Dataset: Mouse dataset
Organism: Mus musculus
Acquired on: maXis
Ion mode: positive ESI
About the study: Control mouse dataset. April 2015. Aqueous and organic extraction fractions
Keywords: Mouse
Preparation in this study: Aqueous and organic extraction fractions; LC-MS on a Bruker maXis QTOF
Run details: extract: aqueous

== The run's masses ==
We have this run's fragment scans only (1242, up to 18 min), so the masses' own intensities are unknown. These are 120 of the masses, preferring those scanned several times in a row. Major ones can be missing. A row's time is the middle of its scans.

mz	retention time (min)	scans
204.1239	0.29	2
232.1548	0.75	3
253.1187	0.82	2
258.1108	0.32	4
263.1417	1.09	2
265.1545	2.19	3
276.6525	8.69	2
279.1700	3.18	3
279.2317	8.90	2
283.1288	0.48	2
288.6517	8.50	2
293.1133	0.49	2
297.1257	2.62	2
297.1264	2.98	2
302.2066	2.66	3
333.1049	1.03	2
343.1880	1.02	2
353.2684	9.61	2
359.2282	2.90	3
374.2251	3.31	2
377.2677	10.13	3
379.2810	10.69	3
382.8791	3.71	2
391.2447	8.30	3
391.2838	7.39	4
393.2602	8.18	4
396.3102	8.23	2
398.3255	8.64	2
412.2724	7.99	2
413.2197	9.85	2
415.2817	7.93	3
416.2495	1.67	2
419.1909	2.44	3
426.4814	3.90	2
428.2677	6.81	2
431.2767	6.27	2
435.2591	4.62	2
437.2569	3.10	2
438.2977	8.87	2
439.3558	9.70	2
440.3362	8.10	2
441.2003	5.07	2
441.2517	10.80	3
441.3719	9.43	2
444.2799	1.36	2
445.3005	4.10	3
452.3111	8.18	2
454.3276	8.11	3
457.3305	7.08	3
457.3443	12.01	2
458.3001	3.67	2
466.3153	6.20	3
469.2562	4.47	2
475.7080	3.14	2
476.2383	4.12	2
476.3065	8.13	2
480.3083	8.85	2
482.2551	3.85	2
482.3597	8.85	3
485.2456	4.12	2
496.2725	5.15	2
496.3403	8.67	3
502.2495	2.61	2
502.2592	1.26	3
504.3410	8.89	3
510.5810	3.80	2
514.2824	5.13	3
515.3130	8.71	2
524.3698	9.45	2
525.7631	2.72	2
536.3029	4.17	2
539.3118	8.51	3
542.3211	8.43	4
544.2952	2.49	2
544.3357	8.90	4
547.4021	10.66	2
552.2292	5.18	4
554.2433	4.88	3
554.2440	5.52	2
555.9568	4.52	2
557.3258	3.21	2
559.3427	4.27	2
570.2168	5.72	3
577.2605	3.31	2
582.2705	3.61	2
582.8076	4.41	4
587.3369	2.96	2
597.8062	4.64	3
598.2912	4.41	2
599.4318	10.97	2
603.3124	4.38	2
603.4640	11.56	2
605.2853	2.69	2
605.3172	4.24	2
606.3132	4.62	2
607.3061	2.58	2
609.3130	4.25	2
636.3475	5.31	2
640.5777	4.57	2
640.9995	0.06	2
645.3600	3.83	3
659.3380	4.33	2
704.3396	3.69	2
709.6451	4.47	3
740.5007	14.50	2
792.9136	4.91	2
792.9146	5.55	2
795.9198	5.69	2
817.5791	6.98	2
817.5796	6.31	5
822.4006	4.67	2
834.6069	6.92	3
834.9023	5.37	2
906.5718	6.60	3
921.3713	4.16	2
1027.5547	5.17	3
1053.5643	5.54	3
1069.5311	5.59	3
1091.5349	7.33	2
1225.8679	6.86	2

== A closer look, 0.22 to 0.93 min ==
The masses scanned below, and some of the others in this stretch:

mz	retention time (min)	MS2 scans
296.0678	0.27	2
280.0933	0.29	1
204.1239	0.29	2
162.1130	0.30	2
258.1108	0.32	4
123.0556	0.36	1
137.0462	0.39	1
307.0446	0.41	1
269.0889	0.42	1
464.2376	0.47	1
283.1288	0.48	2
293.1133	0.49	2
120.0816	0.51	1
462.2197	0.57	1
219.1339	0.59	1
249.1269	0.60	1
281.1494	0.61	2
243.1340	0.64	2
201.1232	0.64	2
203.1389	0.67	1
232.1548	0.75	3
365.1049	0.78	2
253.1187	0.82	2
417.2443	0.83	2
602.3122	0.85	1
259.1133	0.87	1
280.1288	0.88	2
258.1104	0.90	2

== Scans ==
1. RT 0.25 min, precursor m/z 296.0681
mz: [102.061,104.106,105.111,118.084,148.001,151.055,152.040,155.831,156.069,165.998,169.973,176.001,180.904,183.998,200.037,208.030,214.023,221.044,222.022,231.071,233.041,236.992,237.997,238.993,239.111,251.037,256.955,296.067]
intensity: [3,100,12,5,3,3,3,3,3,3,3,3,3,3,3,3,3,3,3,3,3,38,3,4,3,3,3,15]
No annotation.

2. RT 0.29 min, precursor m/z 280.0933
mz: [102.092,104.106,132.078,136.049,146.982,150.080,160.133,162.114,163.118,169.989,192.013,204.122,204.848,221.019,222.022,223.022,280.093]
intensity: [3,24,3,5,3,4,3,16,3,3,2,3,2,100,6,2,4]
[M+Na]+ of C8H20NO6P, probably Glycero-3-phosphocholine, C[N+](C)(C)CCOP(=O)([O-])OCC(O)CO. Likely class: Glycerophospholipids.
Structure candidates for C8H20NO6P [M+Na]+, most likely first: Glycero-3-phosphocholine, C[N+](C)(C)CCOP(=O)([O-])OCC(O)CO 0.80 | beta-glycerylphosphocholine, C[N+](C)(C)CCOP(=O)([O-])OC(CO)CO 0.05 | other 0.15
Assigned peaks: 280.093: C8H20NNaO6P+ precursor | 221.019: C5H11NaO6P+ (*CCOP(=O)([O-])OCC(O)CO) | 104.106: C5H14NO+ choline

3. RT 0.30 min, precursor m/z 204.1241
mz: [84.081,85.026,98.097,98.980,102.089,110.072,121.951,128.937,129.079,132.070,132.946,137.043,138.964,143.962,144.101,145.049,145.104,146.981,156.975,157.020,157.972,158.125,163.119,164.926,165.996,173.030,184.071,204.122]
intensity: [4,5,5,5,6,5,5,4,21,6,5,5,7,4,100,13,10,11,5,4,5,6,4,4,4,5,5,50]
Tentative composition C9H18NO4+.
Assigned peaks: 204.122: C9H18NO4+ precursor | 145.049: C6H9O4+ loss of C3H9N | 144.101: C7H14NO2+ loss of C2H4O2 | 98.097: C6H12N+ loss of C3H6O4 | 84.081: C5H10N+ loss of C4H8O4

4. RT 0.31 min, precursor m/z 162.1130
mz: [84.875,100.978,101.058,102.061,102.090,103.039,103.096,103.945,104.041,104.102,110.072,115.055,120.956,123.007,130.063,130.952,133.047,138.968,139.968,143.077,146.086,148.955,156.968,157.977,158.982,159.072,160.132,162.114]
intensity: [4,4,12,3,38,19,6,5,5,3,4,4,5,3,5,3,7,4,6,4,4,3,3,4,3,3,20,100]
Precursor loses C3H9N to 103.039. Small ions: 103.039 C4H7O3+.

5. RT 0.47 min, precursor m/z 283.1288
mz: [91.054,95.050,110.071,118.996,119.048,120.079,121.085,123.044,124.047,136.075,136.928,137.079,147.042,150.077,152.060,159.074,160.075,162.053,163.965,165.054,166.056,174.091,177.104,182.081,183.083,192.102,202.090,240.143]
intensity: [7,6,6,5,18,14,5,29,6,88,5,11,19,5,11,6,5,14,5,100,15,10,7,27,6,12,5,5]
[M+H]+ of C13H18N2O5; a weak lead is Thr-Tyr, CC(O)C(N)C(=O)NC(Cc1ccc(O)cc1)C(=O)O or something close to it. Likely class: Carboxylic acids and derivatives.
Assigned peaks: 192.102: C11H14NO2+ loss of C2H5NO3 | 182.081: C9H12NO3+ loss of C4H7NO2 | 174.091: C11H12NO+ loss of C2H7NO4 | 165.054: C9H9O3+ loss of C4H10N2O2 | 160.075: C10H10NO+ loss of C3H9NO4 | 150.077: C5H12NO4+ loss of C8H7NO | 136.075: C8H10NO+ loss of C5H9NO4 | 123.044: C7H7O2+ loss of C6H12N2O3 | 120.079: C8H10N+ loss of C5H9NO5 | 119.048: C8H7O+ loss of C5H12N2O4 | 118.996: C3H3O5+ loss of C10H16N2 | 95.050: C6H7O+ loss of C7H12N2O4 | 91.054: C7H7+ loss of C6H12N2O5

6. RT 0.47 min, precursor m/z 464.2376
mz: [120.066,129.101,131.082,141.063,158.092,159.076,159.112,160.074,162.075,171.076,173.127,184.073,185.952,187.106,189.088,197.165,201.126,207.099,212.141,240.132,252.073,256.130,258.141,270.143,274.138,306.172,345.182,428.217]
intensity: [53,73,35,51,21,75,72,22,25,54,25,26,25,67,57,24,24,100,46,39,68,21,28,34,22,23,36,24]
Formula candidates: C23H34N3O7+ 0.15. Precursor loses 2 H2O to 428.217.

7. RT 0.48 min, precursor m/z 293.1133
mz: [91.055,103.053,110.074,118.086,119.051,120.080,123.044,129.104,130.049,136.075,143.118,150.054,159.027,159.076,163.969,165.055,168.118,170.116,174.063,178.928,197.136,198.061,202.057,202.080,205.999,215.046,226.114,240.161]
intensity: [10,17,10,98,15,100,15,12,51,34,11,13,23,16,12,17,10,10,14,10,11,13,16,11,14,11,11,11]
Formula candidates: C14H17N2O5+ 0.26. Small ions: 130.049 C5H8NO3+, 118.086 C5H12NO2+, 91.055 C7H7+.

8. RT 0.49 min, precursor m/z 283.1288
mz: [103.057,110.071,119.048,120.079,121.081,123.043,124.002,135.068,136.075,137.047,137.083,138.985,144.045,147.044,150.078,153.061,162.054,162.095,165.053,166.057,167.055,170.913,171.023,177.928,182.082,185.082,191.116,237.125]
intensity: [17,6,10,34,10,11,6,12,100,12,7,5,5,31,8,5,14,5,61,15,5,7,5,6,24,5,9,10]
[M+H]+ of C13H18N2O5; a weak lead is Thr-Tyr, CC(O)C(N)C(=O)NC(Cc1ccc(O)cc1)C(=O)O or something close to it. Likely class: Carboxylic acids and derivatives.
Assigned peaks: 191.116: C11H15N2O+ loss of C2H4O4 | 185.082: C9H13O4+ loss of C4H6N2O | 182.082: C9H12NO3+ loss of C4H7NO2 | 165.053: C9H9O3+ loss of C4H10N2O2 | 162.054: C9H8NO2+ loss of C4H11NO3 | 147.044: C9H7O2+ loss of C4H12N2O3 | 144.045: C9H6NO+ | 136.075: C8H10NO+ loss of C5H9NO4 | 123.043: C7H7O2+ loss of C6H12N2O3 | 120.079: C8H10N+ loss of C5H9NO5 | 119.048: C8H7O+ loss of C5H12N2O4

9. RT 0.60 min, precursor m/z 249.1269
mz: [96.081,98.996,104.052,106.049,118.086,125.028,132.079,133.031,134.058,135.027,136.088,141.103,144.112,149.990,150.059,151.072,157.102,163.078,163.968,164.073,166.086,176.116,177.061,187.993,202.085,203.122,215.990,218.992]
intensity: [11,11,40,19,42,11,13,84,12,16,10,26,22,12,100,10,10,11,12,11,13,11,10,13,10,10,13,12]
Formula candidates: C10H21N2O3S+ 0.66. If right, neutral C10H20N2O3S, [M+H]+. Assuming C10H21N2O3S+: fragments: 203.122 C9H19N2OS+, 166.086 C9H12NO2+, 164.073 C6H14NO2S+, 163.078 C7H15O2S+, 150.059 C5H12NO2S+, 141.103 C7H13N2O+, 135.027 C8H7S+, 134.058 C8H8NO+, 133.031 C5H9O2S+, 132.079 C9H10N+, 118.086 C5H12NO2+, 106.049 C3H8NO3+, 104.052 C4H10NS+, 96.081 C6H10N+. Precursor loses CH2O2 to 203.122.

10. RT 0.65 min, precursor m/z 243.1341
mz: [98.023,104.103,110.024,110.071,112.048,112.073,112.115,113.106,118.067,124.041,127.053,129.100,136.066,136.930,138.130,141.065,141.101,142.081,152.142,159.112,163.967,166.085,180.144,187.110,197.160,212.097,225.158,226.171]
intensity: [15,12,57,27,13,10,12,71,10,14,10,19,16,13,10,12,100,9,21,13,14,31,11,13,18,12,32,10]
Tentative composition C11H19N2O4+. This scan alone may not settle the call.
Assigned peaks: 166.085: C9H12NO2+ loss of C2H7NO2 | 159.112: C7H15N2O2+ loss of C4H4O2 | 152.142: C10H18N+ loss of CHNO4 | 141.101: C7H13N2O+ loss of C4H6O3 | 141.065: C6H9N2O2+ loss of C5H10O2 | 127.053: C10H7+ | 113.106: C6H13N2+ loss of C5H6O4 | 110.024: C5H4NO2+ loss of C6H15NO2 | 98.023: C4H4NO2+ loss of C7H15NO2

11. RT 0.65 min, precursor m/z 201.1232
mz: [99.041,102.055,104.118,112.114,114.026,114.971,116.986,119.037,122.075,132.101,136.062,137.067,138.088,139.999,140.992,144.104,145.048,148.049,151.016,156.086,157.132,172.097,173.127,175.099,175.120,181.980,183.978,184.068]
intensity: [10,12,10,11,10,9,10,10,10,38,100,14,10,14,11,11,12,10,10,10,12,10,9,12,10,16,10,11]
Formula candidates: C9H17N2O3+ 0.14. Precursor loses CO2 to 157.132. Small ions: 102.055 C4H8NO2+.

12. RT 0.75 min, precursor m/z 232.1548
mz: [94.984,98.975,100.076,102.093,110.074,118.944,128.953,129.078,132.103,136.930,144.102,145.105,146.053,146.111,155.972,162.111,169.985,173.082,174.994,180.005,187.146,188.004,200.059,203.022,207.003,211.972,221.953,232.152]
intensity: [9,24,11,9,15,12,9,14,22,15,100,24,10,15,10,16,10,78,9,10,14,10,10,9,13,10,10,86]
Tentative composition C11H22NO4+.
Assigned peaks: 232.152: C11H22NO4+ precursor | 173.082: C8H13O4+ loss of C3H9N | 162.111: C7H16NO3+ loss of C4H6O | 144.102: C7H14NO2+ loss of C4H8O2 | 100.076: C5H10NO+ loss of C6H12O3

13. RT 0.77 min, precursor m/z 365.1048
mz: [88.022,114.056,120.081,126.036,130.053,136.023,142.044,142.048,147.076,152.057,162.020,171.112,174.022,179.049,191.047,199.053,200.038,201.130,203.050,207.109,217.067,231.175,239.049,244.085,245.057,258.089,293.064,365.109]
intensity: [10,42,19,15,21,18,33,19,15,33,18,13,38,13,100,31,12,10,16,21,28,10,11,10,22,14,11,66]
Precursor loses C6H10O5 to 203.050. Small ions: 120.081 C8H10N+, 114.056 C5H8NO2+.

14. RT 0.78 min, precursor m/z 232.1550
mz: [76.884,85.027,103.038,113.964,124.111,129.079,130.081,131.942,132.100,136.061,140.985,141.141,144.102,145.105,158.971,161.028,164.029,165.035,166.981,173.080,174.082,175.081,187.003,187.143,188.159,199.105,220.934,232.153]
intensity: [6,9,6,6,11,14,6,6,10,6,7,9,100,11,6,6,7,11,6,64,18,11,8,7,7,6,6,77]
Tentative composition C11H22NO4+. This scan alone may not settle the call.
Assigned peaks: 232.153: C11H22NO4+ precursor | 173.080: C8H13O4+ loss of C3H9N | 144.102: C7H14NO2+ loss of C4H8O2 | 136.061: C4H10NO4+ loss of C7H12 | 132.100: C6H14NO2+ loss of C5H8O2 | 124.111: C8H14N+ loss of C3H8O4 | 103.038: C4H7O3+ loss of C7H15NO | 85.027: C4H5O2+ loss of C7H17NO2

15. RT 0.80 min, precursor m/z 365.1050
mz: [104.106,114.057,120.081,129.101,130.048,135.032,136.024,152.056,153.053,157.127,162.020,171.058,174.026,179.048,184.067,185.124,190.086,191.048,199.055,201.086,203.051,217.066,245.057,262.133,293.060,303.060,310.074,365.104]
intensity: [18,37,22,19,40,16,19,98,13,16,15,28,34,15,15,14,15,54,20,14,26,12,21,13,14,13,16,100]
Precursor loses C6H10O5 to 203.051. Small ions: 120.081 C8H10N+, 104.106 C5H14NO+.

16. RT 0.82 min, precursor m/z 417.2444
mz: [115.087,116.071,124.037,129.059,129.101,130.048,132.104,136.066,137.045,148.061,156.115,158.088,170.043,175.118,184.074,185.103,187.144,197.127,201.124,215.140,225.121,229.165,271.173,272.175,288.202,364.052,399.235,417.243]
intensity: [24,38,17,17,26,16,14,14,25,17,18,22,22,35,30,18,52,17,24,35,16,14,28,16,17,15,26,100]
Formula candidates: C17H33N6O6+ 0.13. Precursor loses H2O to 399.235, C5H7NO3 to 288.202. Small ions: 116.071 C5H10NO2+, 115.087 C5H11N2O+.

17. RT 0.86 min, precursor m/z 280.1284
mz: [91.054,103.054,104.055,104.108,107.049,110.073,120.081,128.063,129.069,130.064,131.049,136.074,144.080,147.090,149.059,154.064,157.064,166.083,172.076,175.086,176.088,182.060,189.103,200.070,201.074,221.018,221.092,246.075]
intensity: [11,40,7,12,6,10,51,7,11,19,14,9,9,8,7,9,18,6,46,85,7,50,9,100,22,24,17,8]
Likely asparaginyl-phenylalanine, NC(=O)CC(N)C(=O)NC(Cc1ccccc1)C(=O)O or a close isomer (C13H17N3O4, [M+H]+). Likely class: Carboxylic acids and derivatives.
Assigned peaks: 221.092: C11H13N2O3+ loss of C2H5NO | 200.070: C12H10NO2+ | 189.103: C11H13N2O+ loss of C2H5NO3 | 182.060: C12H8NO+ | 175.086: C10H11N2O+ loss of C3H7NO3 | 172.076: C11H10NO+ loss of C2H8N2O3 | 166.083: C4H12N3O4+ loss of C9H6 | 157.064: C11H9O+ loss of C2H9N3O3 | 154.064: C11H8N+ | 149.059: C9H9O2+ loss of C4H9N3O2 | 147.090: C9H11N2+ loss of C4H7NO4 | 144.080: C10H10N+ loss of C3H8N2O4 | 136.074: C8H10NO+ loss of C5H8N2O3 | 131.049: C9H7O+ loss of C4H11N3O3 | 130.064: C9H8N+ loss of C4H10N2O4 | 129.069: C10H9+ loss of C3H9N3O4 | 120.081: C8H10N+ loss of C5H8N2O4 | 107.049: C7H7O+ loss of C6H11N3O3 | 103.054: C8H7+ loss of C5H11N3O4 | 91.054: C7H7+ loss of C6H11N3O4

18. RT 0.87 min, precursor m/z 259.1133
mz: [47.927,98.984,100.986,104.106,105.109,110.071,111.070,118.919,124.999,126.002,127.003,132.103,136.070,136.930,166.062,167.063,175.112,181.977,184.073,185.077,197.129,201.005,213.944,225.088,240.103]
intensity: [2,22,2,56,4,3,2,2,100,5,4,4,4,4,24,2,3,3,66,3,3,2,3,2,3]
Ion formula C8H21NO6P+; adduct and structure open. What was isolated is the M+1 isotope of that ion.

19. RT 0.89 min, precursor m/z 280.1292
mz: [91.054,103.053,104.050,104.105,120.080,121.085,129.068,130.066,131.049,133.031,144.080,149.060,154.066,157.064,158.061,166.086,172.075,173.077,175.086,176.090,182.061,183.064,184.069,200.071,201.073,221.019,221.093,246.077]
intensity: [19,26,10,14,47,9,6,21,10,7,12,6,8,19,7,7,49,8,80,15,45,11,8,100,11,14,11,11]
Likely asparaginyl-phenylalanine, NC(=O)CC(N)C(=O)NC(Cc1ccccc1)C(=O)O or a close isomer (C13H17N3O4, [M+H]+). Likely class: Carboxylic acids and derivatives.
Assigned peaks: 221.093: C11H13N2O3+ loss of C2H5NO | 200.071: C12H10NO2+ | 182.061: C12H8NO+ | 175.086: C10H11N2O+ loss of C3H7NO3 | 172.075: C11H10NO+ loss of C2H8N2O3 | 166.086: C9H12NO2+ loss of C4H6N2O2 | 158.061: C10H8NO+ loss of C3H10N2O3 | 157.064: C11H9O+ loss of C2H9N3O3 | 154.066: C11H8N+ | 149.060: C9H9O2+ loss of C4H9N3O2 | 144.080: C10H10N+ loss of C3H8N2O4 | 131.049: C9H7O+ loss of C4H11N3O3 | 129.068: C10H9+ loss of C3H9N3O4 | 120.080: C8H10N+ loss of C5H8N2O4 | 104.105: C5H14NO+ loss of C8H4N2O3 | 104.050: C7H6N+ loss of C6H12N2O4 | 103.053: C8H7+ loss of C5H11N3O4 | 91.054: C7H7+ loss of C6H11N3O4

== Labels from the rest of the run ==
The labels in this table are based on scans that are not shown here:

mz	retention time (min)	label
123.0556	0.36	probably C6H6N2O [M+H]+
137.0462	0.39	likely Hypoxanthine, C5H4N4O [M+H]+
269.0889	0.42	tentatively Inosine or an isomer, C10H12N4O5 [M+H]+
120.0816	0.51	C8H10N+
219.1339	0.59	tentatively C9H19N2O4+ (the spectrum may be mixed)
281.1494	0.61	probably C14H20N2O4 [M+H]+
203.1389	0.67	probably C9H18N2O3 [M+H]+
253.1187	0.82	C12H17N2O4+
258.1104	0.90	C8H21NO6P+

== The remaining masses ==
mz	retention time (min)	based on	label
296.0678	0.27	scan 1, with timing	probably [M+K]+ of the molecule that gives 280.0933 (likely Glycero-3-phosphocholine)
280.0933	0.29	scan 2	likely Glycero-3-phosphocholine, C8H20NO6P [M+Na]+
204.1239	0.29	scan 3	tentatively C9H18NO4+
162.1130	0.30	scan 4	not assigned
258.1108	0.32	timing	probably [M+H]+ of the molecule that gives 280.0933 (likely Glycero-3-phosphocholine)
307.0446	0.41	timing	probably [M+K]+ of the molecule that gives 269.0889 (tentatively Inosine or an isomer)
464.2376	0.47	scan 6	not assigned
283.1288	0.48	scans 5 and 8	tentatively Thr-Tyr or an isomer, C13H18N2O5 [M+H]+
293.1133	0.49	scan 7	not assigned
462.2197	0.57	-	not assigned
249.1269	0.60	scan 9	not assigned
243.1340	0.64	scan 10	tentatively C11H19N2O4+
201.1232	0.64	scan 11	not assigned
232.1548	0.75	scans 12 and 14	tentatively C11H22NO4+
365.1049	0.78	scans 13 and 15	not assigned
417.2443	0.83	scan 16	not assigned
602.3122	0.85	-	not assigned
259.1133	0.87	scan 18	perhaps an isotope peak of C8H21NO6P+
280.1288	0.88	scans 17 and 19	likely asparaginyl-phenylalanine or an isomer, C13H17N3O4 [M+H]+

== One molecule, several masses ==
- At 0.29 min, 3 masses probably come from one molecule, likely Glycero-3-phosphocholine (C8H20NO6P): 280.0933 [M+Na]+, 258.1108 [M+H]+ and 296.0678 [M+K]+.
- At 0.42 min, 2 masses probably come from one molecule, tentatively Inosine or an isomer (C10H12N4O5): 269.0889 [M+H]+ and 307.0446 [M+K]+.